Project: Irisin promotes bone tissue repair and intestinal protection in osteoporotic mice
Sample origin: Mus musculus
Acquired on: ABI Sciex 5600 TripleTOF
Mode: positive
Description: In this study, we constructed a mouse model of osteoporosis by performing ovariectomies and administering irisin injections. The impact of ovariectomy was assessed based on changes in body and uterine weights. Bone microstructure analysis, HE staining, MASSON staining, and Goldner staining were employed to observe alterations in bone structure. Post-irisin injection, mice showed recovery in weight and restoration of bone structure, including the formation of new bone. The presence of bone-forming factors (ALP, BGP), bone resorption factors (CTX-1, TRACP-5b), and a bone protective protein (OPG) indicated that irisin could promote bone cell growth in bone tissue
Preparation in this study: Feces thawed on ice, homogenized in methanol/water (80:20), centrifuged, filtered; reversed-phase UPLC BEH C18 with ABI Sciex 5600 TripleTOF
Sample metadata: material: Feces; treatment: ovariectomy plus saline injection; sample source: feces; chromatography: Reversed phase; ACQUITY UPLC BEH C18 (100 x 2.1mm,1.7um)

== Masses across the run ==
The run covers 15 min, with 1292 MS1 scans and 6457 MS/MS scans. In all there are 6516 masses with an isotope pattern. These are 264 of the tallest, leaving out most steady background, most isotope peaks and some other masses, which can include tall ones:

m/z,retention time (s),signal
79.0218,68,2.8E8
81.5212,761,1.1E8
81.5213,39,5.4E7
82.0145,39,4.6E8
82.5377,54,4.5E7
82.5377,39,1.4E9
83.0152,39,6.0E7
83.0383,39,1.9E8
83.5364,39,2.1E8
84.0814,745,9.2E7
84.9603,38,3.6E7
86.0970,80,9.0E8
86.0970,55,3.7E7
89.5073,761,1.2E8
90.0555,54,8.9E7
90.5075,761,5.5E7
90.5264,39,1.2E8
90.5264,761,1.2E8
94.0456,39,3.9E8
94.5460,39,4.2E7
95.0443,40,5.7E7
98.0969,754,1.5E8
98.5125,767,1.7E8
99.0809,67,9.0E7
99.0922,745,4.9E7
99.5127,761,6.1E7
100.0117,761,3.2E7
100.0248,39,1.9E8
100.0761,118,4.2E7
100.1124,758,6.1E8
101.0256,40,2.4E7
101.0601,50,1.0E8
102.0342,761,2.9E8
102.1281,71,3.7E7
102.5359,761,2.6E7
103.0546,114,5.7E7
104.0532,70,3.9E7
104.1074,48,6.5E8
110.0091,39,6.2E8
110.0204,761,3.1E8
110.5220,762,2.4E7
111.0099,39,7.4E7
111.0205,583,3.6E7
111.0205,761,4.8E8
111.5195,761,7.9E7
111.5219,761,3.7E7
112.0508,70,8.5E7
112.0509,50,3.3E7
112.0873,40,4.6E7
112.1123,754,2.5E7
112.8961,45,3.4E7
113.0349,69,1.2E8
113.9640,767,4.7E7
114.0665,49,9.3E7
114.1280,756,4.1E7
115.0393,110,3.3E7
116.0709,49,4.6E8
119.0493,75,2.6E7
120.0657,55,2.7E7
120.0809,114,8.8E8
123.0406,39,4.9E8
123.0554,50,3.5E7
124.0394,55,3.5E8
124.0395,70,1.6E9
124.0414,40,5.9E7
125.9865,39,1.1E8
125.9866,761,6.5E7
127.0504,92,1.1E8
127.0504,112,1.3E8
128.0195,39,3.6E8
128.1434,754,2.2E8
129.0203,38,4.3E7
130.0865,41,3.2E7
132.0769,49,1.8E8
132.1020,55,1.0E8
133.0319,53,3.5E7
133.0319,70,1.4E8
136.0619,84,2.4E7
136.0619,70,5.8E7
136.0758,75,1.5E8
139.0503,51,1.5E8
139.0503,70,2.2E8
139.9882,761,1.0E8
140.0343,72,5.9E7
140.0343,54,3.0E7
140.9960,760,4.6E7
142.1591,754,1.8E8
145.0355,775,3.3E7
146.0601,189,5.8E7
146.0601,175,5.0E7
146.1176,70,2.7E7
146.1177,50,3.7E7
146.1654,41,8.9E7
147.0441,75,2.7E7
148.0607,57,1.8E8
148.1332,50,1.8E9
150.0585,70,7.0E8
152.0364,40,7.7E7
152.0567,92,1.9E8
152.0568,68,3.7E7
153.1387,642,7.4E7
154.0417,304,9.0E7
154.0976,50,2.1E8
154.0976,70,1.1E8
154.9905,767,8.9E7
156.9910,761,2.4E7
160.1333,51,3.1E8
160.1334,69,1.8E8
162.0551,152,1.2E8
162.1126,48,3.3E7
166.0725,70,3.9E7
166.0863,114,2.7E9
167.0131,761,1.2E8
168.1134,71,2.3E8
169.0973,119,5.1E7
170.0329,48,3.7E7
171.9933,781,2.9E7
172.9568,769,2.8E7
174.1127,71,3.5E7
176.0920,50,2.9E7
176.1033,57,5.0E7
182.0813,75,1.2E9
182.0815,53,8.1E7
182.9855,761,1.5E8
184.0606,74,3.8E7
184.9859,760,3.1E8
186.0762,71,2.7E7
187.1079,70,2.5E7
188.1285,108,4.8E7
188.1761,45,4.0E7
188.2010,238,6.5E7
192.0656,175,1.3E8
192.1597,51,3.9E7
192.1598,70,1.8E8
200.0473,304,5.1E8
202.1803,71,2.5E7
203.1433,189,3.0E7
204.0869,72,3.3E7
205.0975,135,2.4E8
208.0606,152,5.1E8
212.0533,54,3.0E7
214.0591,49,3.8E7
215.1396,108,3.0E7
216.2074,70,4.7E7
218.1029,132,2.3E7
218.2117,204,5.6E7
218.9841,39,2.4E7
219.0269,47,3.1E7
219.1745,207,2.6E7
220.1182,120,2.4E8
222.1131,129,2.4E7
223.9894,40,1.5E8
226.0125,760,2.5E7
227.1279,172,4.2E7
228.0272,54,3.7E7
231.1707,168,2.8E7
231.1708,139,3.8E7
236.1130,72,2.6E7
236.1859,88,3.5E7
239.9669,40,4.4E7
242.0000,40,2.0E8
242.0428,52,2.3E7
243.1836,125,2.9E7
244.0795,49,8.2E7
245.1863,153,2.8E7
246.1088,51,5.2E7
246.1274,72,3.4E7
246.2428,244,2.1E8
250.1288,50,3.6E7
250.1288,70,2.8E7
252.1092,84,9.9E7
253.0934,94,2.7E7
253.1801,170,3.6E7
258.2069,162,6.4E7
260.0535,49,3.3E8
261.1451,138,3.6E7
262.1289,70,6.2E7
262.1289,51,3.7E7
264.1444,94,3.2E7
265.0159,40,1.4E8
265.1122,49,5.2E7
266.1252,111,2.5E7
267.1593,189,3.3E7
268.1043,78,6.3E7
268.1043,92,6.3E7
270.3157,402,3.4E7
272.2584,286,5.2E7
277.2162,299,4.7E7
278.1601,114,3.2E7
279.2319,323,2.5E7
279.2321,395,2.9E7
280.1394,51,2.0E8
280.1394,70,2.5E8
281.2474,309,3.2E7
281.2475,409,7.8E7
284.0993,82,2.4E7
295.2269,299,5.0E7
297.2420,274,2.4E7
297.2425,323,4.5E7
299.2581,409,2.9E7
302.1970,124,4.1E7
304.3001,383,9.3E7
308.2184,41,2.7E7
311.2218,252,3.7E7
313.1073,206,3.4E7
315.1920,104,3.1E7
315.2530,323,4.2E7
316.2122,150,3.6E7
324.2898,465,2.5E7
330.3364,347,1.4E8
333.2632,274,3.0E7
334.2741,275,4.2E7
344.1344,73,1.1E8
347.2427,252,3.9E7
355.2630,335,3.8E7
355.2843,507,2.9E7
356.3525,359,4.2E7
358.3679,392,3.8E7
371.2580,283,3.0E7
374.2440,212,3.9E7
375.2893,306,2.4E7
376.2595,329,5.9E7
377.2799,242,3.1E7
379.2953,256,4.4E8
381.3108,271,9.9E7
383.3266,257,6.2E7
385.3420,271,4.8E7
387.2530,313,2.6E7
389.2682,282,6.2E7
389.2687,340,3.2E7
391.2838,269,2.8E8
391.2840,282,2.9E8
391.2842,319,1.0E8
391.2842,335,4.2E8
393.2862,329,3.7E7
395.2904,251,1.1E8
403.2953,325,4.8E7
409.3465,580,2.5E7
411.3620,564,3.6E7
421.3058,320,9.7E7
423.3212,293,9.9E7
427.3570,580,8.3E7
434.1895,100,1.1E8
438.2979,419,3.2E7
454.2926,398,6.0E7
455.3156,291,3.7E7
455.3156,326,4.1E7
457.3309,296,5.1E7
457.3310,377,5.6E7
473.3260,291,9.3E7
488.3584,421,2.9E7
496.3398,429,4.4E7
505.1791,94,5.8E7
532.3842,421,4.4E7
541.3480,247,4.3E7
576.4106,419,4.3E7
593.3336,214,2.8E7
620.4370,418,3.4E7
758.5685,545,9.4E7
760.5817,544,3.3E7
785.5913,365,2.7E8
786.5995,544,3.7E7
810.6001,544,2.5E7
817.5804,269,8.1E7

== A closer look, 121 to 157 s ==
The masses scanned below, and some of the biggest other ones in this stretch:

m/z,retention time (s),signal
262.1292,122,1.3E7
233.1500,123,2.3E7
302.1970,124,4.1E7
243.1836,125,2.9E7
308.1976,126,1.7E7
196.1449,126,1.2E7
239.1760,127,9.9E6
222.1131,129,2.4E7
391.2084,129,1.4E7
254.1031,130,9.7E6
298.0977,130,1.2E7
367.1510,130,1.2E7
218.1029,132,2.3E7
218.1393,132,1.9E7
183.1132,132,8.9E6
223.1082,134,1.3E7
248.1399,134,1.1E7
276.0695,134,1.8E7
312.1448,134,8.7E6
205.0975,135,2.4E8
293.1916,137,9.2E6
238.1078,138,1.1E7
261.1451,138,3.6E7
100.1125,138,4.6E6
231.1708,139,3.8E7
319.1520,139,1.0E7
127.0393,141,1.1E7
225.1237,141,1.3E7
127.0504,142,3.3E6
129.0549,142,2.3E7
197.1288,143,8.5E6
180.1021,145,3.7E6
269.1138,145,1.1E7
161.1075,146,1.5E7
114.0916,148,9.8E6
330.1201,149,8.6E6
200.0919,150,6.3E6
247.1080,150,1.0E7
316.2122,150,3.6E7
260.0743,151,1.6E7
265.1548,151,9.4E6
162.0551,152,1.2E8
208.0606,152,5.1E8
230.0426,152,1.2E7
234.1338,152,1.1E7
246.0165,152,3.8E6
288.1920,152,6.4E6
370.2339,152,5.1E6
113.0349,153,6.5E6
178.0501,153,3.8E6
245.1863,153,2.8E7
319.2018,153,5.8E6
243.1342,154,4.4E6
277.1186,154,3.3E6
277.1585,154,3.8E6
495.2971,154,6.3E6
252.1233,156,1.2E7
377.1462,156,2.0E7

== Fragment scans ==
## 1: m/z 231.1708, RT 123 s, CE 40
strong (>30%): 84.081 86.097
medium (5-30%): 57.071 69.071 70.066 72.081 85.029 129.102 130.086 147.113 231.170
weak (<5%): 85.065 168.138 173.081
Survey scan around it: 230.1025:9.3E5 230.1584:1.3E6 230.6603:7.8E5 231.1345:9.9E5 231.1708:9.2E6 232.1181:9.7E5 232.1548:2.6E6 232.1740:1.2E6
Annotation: Level 3: related to the [M+H]+ ion of Lysyl-Isoleucine, CCC(C)C(NC(=O)C(N)CCCCN)C(=O)O, with -CH3N (-29.0265 Da). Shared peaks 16, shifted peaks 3. Likely C11H22N2O3, observed as [M+H]+. Treat the relationship as a lead only.
Peak formulas, by exact mass: 57.071 C4H9+ (C7H14N2O3 lost) | 69.071 C5H9+ (C6H14N2O3 lost) | 70.066 C4H8N+ (C7H15NO3 lost) | 72.081 C4H10N+ (C7H13NO3 lost) | 84.081 C5H10N+ (C6H13NO3 lost) | 85.029 C4H5O2+ (C7H18N2O lost) | 86.097 C5H12N+ (C6H11NO3 lost) | 129.102 C6H13N2O+ (C5H10O2 lost) | 130.086 C6H12NO2+ (C5H11NO lost) | 147.113 C6H15N2O2+ (C5H8O lost) | 168.138 C10H18NO+ (CH5NO2 lost) | 231.170 C11H23N2O3+ precursor

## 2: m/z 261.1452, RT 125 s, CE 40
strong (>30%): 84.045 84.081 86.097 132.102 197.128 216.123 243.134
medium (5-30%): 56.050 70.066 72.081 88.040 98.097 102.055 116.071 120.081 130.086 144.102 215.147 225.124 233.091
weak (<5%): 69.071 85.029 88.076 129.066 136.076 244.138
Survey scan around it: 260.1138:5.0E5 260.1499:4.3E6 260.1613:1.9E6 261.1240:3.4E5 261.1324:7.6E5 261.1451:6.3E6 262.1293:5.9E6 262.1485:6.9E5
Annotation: C11H21N2O5+; most likely C11H20N2O5 as [M+H]+. No structure assigned. (p = 0.94).
Possible structures for C11H20N2O5 [M+H]+ (probability): glutamylisoleucine, CCC(C)C(NC(=O)C(N)CCC(=O)O)C(=O)O (0.43) | Glu-Leu, CC(C)CC(NC(=O)C(N)CCC(=O)O)C(=O)O (0.03) | gamma-Glu-Ile, CCC(C)C(NC(=O)CCC(N)C(=O)O)C(=O)O (0.03) | none of these (0.51)
Peak formulas, by exact mass: 56.050 C3H6N+ | 70.066 C4H8N+ (C7H13NO5 lost) | 72.081 C4H10N+ (C7H11NO5 lost) | 84.045 C4H6NO+ (C7H15NO4 lost) | 84.081 C5H10N+ (C6H11NO5 lost) | 85.029 C4H5O2+ (C7H16N2O3 lost) | 86.097 C5H12N+ (C6H9NO5 lost) | 88.040 C3H6NO2+ (C8H15NO3 lost) | 98.097 C6H12N+ (C5H9NO5 lost) | 102.055 C4H8NO2+ (C7H13NO3 lost) | 116.071 C5H10NO2+ (C6H11NO3 lost) | 120.081 C8H10N+ | 129.066 C5H9N2O2+ (C6H12O3 lost) | 130.086 C6H12NO2+ (C5H9NO3 lost) | 132.102 C6H14NO2+ (C5H7NO3 lost) | 144.102 C7H14NO2+ (C4H7NO3 lost) | 197.128 C10H17N2O2+ (CH2O2 + H2O lost) | 216.123 C10H18NO4+ (CH3NO lost) | 225.124 C11H17N2O3+ (2 H2O lost) | 243.134 C11H19N2O4+ (H2O lost)

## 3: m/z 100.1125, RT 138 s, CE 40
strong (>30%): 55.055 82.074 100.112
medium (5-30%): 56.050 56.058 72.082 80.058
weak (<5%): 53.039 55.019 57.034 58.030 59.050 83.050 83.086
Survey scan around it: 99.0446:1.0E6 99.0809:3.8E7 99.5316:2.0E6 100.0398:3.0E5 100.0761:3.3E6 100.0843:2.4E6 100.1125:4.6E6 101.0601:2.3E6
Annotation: C6H14N+; most likely C6H13N as [M+H]+. No structure assigned. The spectrum may be mixed.

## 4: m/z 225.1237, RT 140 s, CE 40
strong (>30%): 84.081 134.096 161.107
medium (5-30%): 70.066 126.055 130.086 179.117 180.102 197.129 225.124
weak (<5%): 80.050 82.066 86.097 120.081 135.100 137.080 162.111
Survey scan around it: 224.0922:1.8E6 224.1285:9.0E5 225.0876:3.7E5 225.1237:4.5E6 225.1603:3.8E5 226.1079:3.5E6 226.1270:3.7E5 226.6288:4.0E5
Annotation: C11H17N2O3+; most likely C11H16N2O3 as [M+H]+. No structure assigned. (p = 0.78).
Possible structures for C11H16N2O3 [M+H]+ (probability): 2-amino-6-(2-formylpyrrol-1-yl)hexanoic acid, NC(CCCCn1cccc1C=O)C(=O)O (0.20) | O=CNC(CCCCn1cccc1)C(=O)O (in silico) (0.05) | none of these (0.75)
Peak formulas, by exact mass: 70.066 C4H8N+ (C7H9NO3 lost) | 84.081 C5H10N+ (C6H7NO3 lost) | 86.097 C5H12N+ (C6H5NO3 lost) | 126.055 C6H8NO2+ (C5H9NO lost) | 130.086 C6H12NO2+ (C5H5NO lost) | 134.096 C9H12N+ (C2H5NO3 lost) | 161.107 C10H13N2+ (CH2O2 + H2O lost) | 197.129 C10H17N2O2+ (CO lost) | 225.124 C11H17N2O3+ precursor

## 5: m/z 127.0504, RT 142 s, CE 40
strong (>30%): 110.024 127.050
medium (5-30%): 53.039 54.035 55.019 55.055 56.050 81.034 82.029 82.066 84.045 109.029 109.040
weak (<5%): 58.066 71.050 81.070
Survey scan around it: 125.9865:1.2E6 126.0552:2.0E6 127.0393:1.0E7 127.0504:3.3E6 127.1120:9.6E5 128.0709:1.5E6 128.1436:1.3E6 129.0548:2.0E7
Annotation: [M+H]+ of C5H6N2O2, probably Thymine, Cc1cnc(O)nc1O. (p = 0.88) The spectrum may be mixed.
Possible structures for C5H6N2O2 [M+H]+ (probability): Thymine, Cc1cnc(O)nc1O (0.88) | none of these (0.12)
Peak formulas, by exact mass: 53.039 C4H5+ (CH2N2O2 lost) | 54.035 C3H4N+ (C2H3NO2 lost) | 55.019 C3H3O+ (C2H4N2O lost) | 55.055 C4H7+ (CN2O2 lost) | 56.050 C3H6N+ (C2HNO2 lost) | 71.050 C4H7O+ (CN2O lost) | 82.029 C4H4NO+ (CH3NO lost) | 84.045 C4H6NO+ (HNCO lost) | 109.040 C5H5N2O+ (H2O lost) | 110.024 C5H4NO2+ (NH3 lost) | 127.050 C5H7N2O2+ precursor

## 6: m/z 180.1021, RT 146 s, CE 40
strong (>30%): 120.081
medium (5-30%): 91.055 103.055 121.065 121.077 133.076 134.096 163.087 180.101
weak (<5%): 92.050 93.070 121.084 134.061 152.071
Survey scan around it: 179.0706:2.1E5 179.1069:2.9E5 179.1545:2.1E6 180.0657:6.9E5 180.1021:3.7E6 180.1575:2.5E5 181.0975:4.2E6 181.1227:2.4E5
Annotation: The ion is C10H14NO2+. (p = 1.00).
Peak formulas, by exact mass: 91.055 C7H7+ (C3H7NO2 lost) | 103.055 C8H7+ (C2H7NO2 lost) | 120.081 C8H10N+ (C2H4O2 lost) | 121.065 C8H9O+ (C2H5NO lost) | 134.096 C9H12N+ (CH2O2 lost) | 152.071 C8H10NO2+ (C2H4 lost) | 180.101 C10H14NO2+ precursor

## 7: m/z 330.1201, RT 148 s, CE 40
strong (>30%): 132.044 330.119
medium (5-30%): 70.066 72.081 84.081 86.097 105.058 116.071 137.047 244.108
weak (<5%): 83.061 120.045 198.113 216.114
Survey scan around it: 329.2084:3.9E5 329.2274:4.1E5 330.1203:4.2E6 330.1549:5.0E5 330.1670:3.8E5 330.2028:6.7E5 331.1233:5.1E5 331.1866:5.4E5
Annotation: C15H16N5O4+; most likely C15H15N5O4 as [M+H]+. No structure assigned. (p = 0.76).
Peak formulas, by exact mass: 70.066 C4H8N+ | 72.081 C4H10N+ | 84.081 C5H10N+ | 105.058 C7H7N+• | 116.071 C5H10NO2+ | 120.045 C7H6NO+ | 132.044 C8H6NO+ (C7H10N4O3 lost) | 137.047 C5H5N4O+ (C10H11NO3 lost) | 216.114 C12H14N3O+ (C3H2N2O3 lost) | 244.108 C13H14N3O2+ (C2H2N2O2 lost) | 330.119 C15H16N5O4+ precursor

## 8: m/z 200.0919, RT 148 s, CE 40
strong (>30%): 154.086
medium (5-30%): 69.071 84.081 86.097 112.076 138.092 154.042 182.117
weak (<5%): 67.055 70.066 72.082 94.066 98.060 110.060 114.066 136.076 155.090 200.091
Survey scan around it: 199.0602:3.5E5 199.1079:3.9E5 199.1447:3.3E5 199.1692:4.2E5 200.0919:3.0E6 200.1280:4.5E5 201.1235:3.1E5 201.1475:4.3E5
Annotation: The ion is C9H14NO4+. (p = 1.00).
Possible structures for C9H13NO4 [M+H]+ (probability): 1-(2-oxopropanoyl)piperidine-2-carboxylic acid, CC(=O)C(=O)N1CCCCC1C(=O)O (0.17) | 3-hydroxy-2-(pent-4-ynoylamino)butanoic acid, C#CCCC(=O)NC(C(=O)O)C(C)O (0.05) | C#CCCCC(=O)NC(CO)C(=O)O (in silico) (0.03) | none of these (0.75)
Peak formulas, by exact mass: 69.071 C5H9+ (C4H5NO4 lost) | 70.066 C4H8N+ (C5H6O4 lost) | 72.082 C4H10N+ (C5H4O4 lost) | 84.081 C5H10N+ (C4H4O4 lost) | 86.097 C5H12N+ (C4H2O4 lost) | 98.060 C5H8NO+ (C4H6O3 lost) | 112.076 C6H10NO+ (C3H4O3 lost) | 138.092 C8H12NO+ (CH2O3 lost) | 154.086 C8H12NO2+ (CH2O2 lost) | 200.091 C9H14NO4+ precursor

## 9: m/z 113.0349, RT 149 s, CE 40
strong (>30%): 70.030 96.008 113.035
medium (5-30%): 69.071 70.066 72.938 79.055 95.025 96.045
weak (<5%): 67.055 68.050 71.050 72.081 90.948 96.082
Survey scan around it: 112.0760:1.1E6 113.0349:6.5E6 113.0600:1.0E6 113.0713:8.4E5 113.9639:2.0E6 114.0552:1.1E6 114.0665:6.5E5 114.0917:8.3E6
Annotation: C4H5N2O2+; most likely C4H4N2O2 as [M+H]+. No structure assigned. (p = 0.97).
Possible structures for C4H4N2O2 [M+H]+ (probability): Uracil, O=c1cc[nH]c(=O)[nH]1 (0.38) | none of these (0.62)
Peak formulas, by exact mass: 70.030 C3H4NO+ (HNCO lost) | 95.025 C4H3N2O+ (H2O lost) | 96.008 C4H2NO2+ (NH3 lost) | 113.035 C4H5N2O2+ precursor

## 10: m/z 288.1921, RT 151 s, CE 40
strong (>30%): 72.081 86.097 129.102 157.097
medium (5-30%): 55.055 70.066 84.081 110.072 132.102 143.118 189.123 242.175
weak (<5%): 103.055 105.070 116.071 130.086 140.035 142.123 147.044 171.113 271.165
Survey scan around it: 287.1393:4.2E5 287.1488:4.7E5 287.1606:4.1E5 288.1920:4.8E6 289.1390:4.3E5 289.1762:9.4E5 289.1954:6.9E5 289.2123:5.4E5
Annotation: C13H26N3O4+; most likely C13H25N3O4 as [M+H]+. No structure assigned. (p = 0.96).
Possible structures for C13H25N3O4 [M+H]+ (probability): Val-Gly-Ile, CCC(C)C(NC(=O)CNC(=O)C(N)C(C)C)C(=O)O (0.36) | Val-Gly-Leu, CC(C)CC(NC(=O)CNC(=O)C(N)C(C)C)C(=O)O (0.09) | none of these (0.55)
Peak formulas, by exact mass: 55.055 C4H7+ | 70.066 C4H8N+ | 72.081 C4H10N+ | 84.081 C5H10N+ | 86.097 C5H12N+ | 110.072 C5H8N3+ (C8H18O4 lost) | 129.102 C6H13N2O+ (C7H13NO3 lost) | 132.102 C6H14NO2+ (C7H12N2O2 lost) | 140.035 C6H6NO3+ | 143.118 C7H15N2O+ (C6H11NO3 lost) | 147.044 C9H7O2+ | 157.097 C7H13N2O2+ (C6H13NO2 lost) | 171.113 C8H15N2O2+ (C5H11NO2 lost) | 189.123 C8H17N2O3+ (C5H9NO lost) | 271.165 C13H23N2O4+ (NH3 lost)

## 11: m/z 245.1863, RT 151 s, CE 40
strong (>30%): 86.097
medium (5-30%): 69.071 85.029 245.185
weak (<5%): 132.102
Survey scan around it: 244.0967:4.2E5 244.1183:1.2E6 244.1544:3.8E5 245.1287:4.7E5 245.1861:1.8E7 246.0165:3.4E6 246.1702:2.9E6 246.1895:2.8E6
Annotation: The ion is C12H25N2O3+. (p = 1.00).
Peak formulas, by exact mass: 69.071 C5H9+ (C7H16N2O3 lost) | 85.029 C4H5O2+ (C8H20N2O lost) | 86.097 C5H12N+ (C7H13NO3 lost) | 245.185 C12H25N2O3+ precursor

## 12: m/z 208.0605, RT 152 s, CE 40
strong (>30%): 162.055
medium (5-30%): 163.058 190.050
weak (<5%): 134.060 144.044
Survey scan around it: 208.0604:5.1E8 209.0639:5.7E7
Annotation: C10H10NO4+; most likely C10H9NO4 as [M+H]+. No structure assigned. (p = 0.98).
Possible structures for C10H9NO4 [M+H]+ (probability): 2-(6-hydroxy-2-oxo-1,3-dihydroindol-3-yl)acetic acid, O=C(O)CC1C(=O)Nc2cc(O)ccc21 (0.08) | 2-(7-hydroxy-2-oxo-1,3-dihydroindol-3-yl)acetic acid, O=C(O)CC1C(=O)Nc2c(O)cccc21 (0.07) | 2-(5-hydroxy-2-oxo-1,3-dihydroindol-3-yl)acetic acid, O=C(O)CC1C(=O)Nc2ccc(O)cc21 (in silico) (0.05) | none of these (0.80)
Peak formulas, by exact mass: 134.060 C8H8NO+ (C2H2O3 lost) | 162.055 C9H8NO2+ (CH2O2 lost) | 190.050 C10H8NO3+ (H2O lost)

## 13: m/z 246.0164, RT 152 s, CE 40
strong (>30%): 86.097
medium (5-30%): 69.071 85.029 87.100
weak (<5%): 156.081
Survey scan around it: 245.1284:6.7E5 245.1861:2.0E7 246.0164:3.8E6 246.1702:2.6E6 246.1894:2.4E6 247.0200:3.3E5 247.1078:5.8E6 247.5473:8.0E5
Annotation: Comes out with scan 12, and the two masses fit one molecule, C10H9NO4, as [M+H]+ there and [M+K]+ here. The ion is then C10H9KNO4+.

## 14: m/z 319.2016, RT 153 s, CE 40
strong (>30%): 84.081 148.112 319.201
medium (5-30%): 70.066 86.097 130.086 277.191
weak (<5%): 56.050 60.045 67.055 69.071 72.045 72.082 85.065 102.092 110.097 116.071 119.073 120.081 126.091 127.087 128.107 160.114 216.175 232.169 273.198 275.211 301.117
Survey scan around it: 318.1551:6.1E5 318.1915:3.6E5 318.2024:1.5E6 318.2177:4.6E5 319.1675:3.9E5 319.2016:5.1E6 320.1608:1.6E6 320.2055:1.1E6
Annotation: Best formula C18H26N2O3 as [M+H]+; not identified further.
Peak formulas, by exact mass: 56.050 C3H6N+ | 60.045 C2H6NO+ | 67.055 C5H7+ | 69.071 C5H9+ | 70.066 C4H8N+ | 72.045 C3H6NO+ | 72.082 C4H10N+ | 84.081 C5H10N+ | 85.065 C5H9O+ | 86.097 C5H12N+ | 102.092 C5H12NO+ | 110.097 C7H12N+ | 116.071 C5H10NO2+ | 119.073 C8H9N+• | 120.081 C8H10N+ (C10H17NO3 lost) | 126.091 C7H12NO+ (C11H15NO2 lost) | 128.107 C7H14NO+ (C11H13NO2 lost) | 130.086 C6H12NO2+ (C12H15NO lost) | 148.112 C10H14N+ (C8H13NO3 lost) | 216.175 C15H22N+ (C3H5NO3 lost) | 273.198 C17H25N2O+ (CH2O2 lost) | 277.191 C16H25N2O2+ (C2H2O lost) | 319.201 C18H27N2O3+ precursor

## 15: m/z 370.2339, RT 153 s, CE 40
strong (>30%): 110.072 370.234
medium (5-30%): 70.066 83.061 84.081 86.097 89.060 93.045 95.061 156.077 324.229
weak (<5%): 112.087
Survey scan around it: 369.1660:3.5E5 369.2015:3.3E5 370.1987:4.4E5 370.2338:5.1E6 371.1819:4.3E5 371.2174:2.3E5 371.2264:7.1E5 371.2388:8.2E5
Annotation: Tentative composition C18H32N3O5+. (p = 0.84).
Peak formulas, by exact mass: 70.066 C4H8N+ | 83.061 C4H7N2+ | 84.081 C5H10N+ | 86.097 C5H12N+ | 93.045 C5H5N2+ | 95.061 C5H7N2+ | 110.072 C5H8N3+ | 112.087 C5H10N3+ | 156.077 C6H10N3O2+ | 324.229 C17H30N3O3+ (CH2O2 lost) | 370.234 C18H32N3O5+ precursor

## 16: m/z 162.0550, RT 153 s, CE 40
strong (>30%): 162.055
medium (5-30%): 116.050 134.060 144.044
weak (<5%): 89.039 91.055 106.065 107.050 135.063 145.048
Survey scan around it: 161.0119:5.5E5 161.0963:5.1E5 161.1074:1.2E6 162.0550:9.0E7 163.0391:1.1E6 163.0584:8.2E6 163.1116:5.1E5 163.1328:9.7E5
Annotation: Comes out with scan 12, whose fragments include this mass, so it may be a piece formed before the scan. From this scan alone: The ion is C9H8NO2+. (p = 1.00). Class: Quinolines and derivatives. May be an in-source fragment.
Peak formulas, by exact mass: 89.039 C7H5+ (C2H3NO2 lost) | 91.055 C7H7+ (C2HNO2 lost) | 106.065 C7H8N+ (C2O2 lost) | 107.050 C7H7O+ (C2HNO lost) | 116.050 C8H6N+ (CH2O2 lost) | 134.060 C8H8NO+ (CO lost) | 144.044 C9H6NO+ (H2O lost) | 162.055 C9H8NO2+ precursor

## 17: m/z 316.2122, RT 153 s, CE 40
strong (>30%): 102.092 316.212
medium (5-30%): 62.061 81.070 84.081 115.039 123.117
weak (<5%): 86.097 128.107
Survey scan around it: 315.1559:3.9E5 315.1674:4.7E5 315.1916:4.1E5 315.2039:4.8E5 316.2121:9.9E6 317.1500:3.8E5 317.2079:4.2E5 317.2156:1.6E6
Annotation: C16H30NO5+; most likely C16H29NO5 as [M+H]+. No structure assigned. (p = 0.96).
Possible structures for C16H29NO5 [M+H]+ (probability): COC(=O)CCC(=O)OCCN1C(C)(C)CC(O)CC1(C)C (0.10) | CC1(C)CC(OC(=O)CCCC(=O)O)CC(C)(C)N1CCO (in silico) (0.04) | COC(=O)CCC(=O)OC1CC(C)(C)N(CCO)C(C)(C)C1 (in silico) (0.04) | none of these (0.82)
Peak formulas, by exact mass: 62.061 C2H8NO+ | 81.070 C6H9+ | 84.081 C5H10N+ | 86.097 C5H12N+ | 102.092 C5H12NO+ | 115.039 C5H7O3+ | 123.117 C9H15+ (C7H15NO5 lost) | 128.107 C7H14NO+ (C9H16O4 lost) | 316.212 C16H30NO5+ precursor

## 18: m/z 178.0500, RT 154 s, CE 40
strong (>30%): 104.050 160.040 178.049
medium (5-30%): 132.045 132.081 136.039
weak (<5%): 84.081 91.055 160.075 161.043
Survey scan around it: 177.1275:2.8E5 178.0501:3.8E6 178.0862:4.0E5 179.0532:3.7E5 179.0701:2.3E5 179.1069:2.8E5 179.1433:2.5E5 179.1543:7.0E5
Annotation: The ion is C9H8NO3+. (p = 1.00).
Possible structures for C9H7NO3 [M+H]+ (probability): 2-hydroxy-1H-indole-3-carboxylic acid, O=C(O)c1c(O)[nH]c2ccccc12 (0.08) | ABOA, CC(=O)c1cccc2oc(=O)[nH]c12 (0.06) | none of these (0.86)
Peak formulas, by exact mass: 91.055 C7H7+ (C2HNO3 lost) | 104.050 C7H6N+ (C2H2O3 lost) | 132.045 C8H6NO+ (CH2O2 lost) | 136.039 C7H6NO2+ (C2H2O lost) | 160.040 C9H6NO2+ (H2O lost) | 178.049 C9H8NO3+ precursor

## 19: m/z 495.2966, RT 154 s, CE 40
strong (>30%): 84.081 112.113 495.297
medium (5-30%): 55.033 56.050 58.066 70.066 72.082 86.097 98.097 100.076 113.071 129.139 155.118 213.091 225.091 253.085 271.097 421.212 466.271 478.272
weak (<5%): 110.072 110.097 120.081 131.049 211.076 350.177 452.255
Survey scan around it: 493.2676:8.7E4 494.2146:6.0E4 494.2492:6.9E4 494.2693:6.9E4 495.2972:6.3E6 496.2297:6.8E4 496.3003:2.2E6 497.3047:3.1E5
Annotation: C28H39N4O4+; most likely C28H38N4O4 as [M+H]+. No structure assigned. (p = 0.97). Class: Macrolactams.
Possible structures for C28H38N4O4 [M+H]+ (probability): O=C1CC2NCCCNCCCCN(CCCN1)C(=O)CCc1ccc(O)c(c1)Oc1ccc2cc1 (in silico) (0.17) | O=C1CC2NCCCNCCCCN(CCCN1)C(=O)C(Cc1ccc(O)cc1)c1cc2ccc1O (in silico) (0.03) | none of these (0.80)
Peak formulas, by exact mass: 56.050 C3H6N+ | 58.066 C3H8N+ | 70.066 C4H8N+ | 72.082 C4H10N+ | 84.081 C5H10N+ | 86.097 C5H12N+ | 98.097 C6H12N+ | 100.076 C5H10NO+ | 110.072 C5H8N3+ | 110.097 C7H12N+ | 112.113 C7H14N+ | 113.071 C5H9N2O+ | 120.081 C8H10N+ | 129.139 C7H17N2+ | 131.049 C9H7O+ | 155.118 C8H15N2O+ | 211.076 C14H11O2+ | 213.091 C14H13O2+ | 225.091 C15H13O2+ | 253.085 C14H11N3O2+• | 271.097 C16H15O4+ | 350.177 C22H24NO3+ (C6H15N3O lost) | 452.255 C26H34N3O4+ (C2H5N lost) | 466.271 C27H36N3O4+ (CH3N lost) | 478.272 C28H36N3O4+ (NH3 lost) | 495.297 C28H39N4O4+ precursor

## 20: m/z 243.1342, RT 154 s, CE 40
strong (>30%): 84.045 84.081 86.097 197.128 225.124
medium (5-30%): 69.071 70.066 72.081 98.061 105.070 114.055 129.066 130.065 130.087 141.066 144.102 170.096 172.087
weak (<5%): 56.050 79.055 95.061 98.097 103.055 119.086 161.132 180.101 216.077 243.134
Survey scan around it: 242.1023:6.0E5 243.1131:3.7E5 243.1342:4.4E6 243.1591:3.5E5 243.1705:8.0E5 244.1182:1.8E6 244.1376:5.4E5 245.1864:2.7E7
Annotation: C11H19N2O4+; most likely C11H18N2O4 as [M+H]+. No structure assigned. (p = 0.93).
Possible structures for C11H18N2O4 [M+H]+ (probability): CC(C)CC1NC(=O)C(CCC(=O)O)NC1=O (0.18) | none of these (0.82)
Peak formulas, by exact mass: 69.071 C5H9+ (C6H10N2O4 lost) | 70.066 C4H8N+ (C7H11NO4 lost) | 72.081 C4H10N+ (C7H9NO4 lost) | 84.045 C4H6NO+ (C7H13NO3 lost) | 84.081 C5H10N+ (C6H9NO4 lost) | 86.097 C5H12N+ (C6H7NO4 lost) | 98.061 C5H8NO+ (C6H11NO3 lost) | 103.055 C8H7+ | 105.070 C8H9+ (C3H10N2O4 lost) | 114.055 C5H8NO2+ (C6H11NO2 lost) | 129.066 C5H9N2O2+ (C6H10O2 lost) | 130.065 C9H8N+ | 130.087 C6H12NO2+ (C5H7NO2 lost) | 141.066 C6H9N2O2+ (C5H10O2 lost) | 144.102 C7H14NO2+ (C4H5NO2 lost) | 225.124 C11H17N2O3+ (H2O lost) | 243.134 C11H19N2O4+ precursor

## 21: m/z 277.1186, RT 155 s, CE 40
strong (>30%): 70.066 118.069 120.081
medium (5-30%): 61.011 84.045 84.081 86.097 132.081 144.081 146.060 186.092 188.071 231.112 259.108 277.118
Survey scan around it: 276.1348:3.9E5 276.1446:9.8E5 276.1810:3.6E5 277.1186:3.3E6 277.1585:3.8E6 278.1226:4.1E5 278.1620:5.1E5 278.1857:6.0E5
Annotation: The ion is C14H17N2O4+. (p = 1.00) The spectrum may be mixed.
Peak formulas, by exact mass: 70.066 C4H8N+ | 84.045 C4H6NO+ (C10H11NO3 lost) | 84.081 C5H10N+ (C9H7NO4 lost) | 86.097 C5H12N+ (C9H5NO4 lost) | 120.081 C8H10N+ (C6H7NO4 lost) | 132.081 C9H10N+ (C5H7NO4 lost) | 144.081 C10H10N+ (C4H7NO4 lost) | 146.060 C9H8NO+ (C5H9NO3 lost) | 186.092 C12H12NO+ (C2H5NO3 lost) | 188.071 C11H10NO2+ (C3H7NO2 lost) | 277.118 C14H17N2O4+ precursor

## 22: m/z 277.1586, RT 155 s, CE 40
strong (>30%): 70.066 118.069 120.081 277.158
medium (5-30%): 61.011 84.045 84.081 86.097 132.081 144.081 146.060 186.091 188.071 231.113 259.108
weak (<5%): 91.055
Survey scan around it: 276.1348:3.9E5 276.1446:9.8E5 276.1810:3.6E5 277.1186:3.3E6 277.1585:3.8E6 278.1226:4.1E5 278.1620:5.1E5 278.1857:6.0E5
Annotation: C12H25N2O3S+; most likely C12H24N2O3S as [M+H]+. No structure assigned. (p = 0.94). Class: Carboxylic acids and derivatives.
Possible structures for C12H24N2O3S [M+H]+ (probability): CCC(C)C(NC(=O)C(CCSC)NC)C(=O)O (in silico) (0.15) | CNC(CCSC)C(=O)NC(CC(C)C)C(=O)O (in silico) (0.04) | none of these (0.81)
Peak formulas, by exact mass: 61.011 C2H5S+ | 70.066 C4H8N+ | 84.045 C4H6NO+ (C8H19NO2S lost) | 84.081 C5H10N+ (C7H15NO3S lost) | 86.097 C5H12N+ (C7H13NO3S lost) | 118.069 C5H12NS+ (C7H13NO3 lost) | 120.081 C8H10N+ | 132.081 C9H10N+ | 144.081 C10H10N+ | 146.060 C9H8NO+ | 277.158 C12H25N2O3S+ precursor

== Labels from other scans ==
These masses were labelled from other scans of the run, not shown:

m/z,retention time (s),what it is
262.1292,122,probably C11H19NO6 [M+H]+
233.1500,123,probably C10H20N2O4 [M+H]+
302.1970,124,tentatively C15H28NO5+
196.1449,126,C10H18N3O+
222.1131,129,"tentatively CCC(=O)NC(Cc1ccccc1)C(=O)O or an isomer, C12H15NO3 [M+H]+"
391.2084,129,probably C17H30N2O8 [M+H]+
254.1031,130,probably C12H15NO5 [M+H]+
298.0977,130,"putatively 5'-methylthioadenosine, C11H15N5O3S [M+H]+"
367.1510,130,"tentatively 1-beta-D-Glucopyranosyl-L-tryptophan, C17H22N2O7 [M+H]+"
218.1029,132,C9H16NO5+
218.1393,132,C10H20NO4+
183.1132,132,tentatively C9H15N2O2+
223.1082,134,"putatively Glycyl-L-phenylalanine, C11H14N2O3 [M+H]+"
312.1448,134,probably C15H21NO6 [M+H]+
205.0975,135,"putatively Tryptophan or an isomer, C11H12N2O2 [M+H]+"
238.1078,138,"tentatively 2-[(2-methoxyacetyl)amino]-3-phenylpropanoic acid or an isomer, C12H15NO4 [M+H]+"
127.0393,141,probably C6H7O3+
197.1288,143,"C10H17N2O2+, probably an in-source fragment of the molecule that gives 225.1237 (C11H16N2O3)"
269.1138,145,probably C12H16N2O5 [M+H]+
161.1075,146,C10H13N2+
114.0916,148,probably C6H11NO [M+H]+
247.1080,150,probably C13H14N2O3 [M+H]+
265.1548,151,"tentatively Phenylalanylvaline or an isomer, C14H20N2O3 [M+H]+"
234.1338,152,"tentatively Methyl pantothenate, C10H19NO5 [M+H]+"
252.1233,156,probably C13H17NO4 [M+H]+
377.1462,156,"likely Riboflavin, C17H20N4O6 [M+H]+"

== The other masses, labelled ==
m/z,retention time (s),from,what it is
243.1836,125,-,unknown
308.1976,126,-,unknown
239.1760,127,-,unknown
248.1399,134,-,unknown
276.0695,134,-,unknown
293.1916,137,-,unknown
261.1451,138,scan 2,probably C11H20N2O5 [M+H]+
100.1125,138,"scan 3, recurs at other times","probably C6H13N [M+H]+ (the spectrum may be mixed) (perhaps background, or a peak's tail)"
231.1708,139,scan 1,probably C11H22N2O3 [M+H]+
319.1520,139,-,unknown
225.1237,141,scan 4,probably C11H16N2O3 [M+H]+
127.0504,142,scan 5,"likely Thymine, C5H6N2O2 [M+H]+ (the spectrum may be mixed)"
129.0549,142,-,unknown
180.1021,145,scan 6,C10H14NO2+
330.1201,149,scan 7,probably C15H15N5O4 [M+H]+
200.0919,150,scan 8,C9H14NO4+
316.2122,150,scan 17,probably C16H29NO5 [M+H]+
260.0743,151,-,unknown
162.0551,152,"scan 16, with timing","C9H8NO2+, probably an in-source fragment of the molecule that gives 208.0606 (C10H9NO4)"
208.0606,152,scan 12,probably C10H9NO4 [M+H]+
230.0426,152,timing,probably [M+Na]+ of the molecule that gives 208.0606 (C10H9NO4)
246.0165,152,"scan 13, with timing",probably [M+K]+ of the molecule that gives 208.0606 (C10H9NO4)
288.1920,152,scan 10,probably C13H25N3O4 [M+H]+
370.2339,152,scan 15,tentatively C18H32N3O5+
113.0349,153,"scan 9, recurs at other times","probably C4H4N2O2 [M+H]+ (perhaps background, or a peak's tail)"
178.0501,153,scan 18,C9H8NO3+
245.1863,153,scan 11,C12H25N2O3+
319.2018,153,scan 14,probably C18H26N2O3 [M+H]+
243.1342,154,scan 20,probably C11H18N2O4 [M+H]+
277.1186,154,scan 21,C14H17N2O4+ (the spectrum may be mixed)
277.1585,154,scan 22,probably C12H24N2O3S [M+H]+
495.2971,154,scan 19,probably C28H38N4O4 [M+H]+

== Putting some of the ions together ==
- At 141 s, 2 masses probably come from one molecule, C11H16N2O3: 225.1237 [M+H]+ and 197.1288 fragment.
- At 152 s, 4 masses probably come from one molecule, C10H9NO4: 208.0606 [M+H]+, 230.0426 [M+Na]+, 246.0165 [M+K]+ and 162.0551 fragment.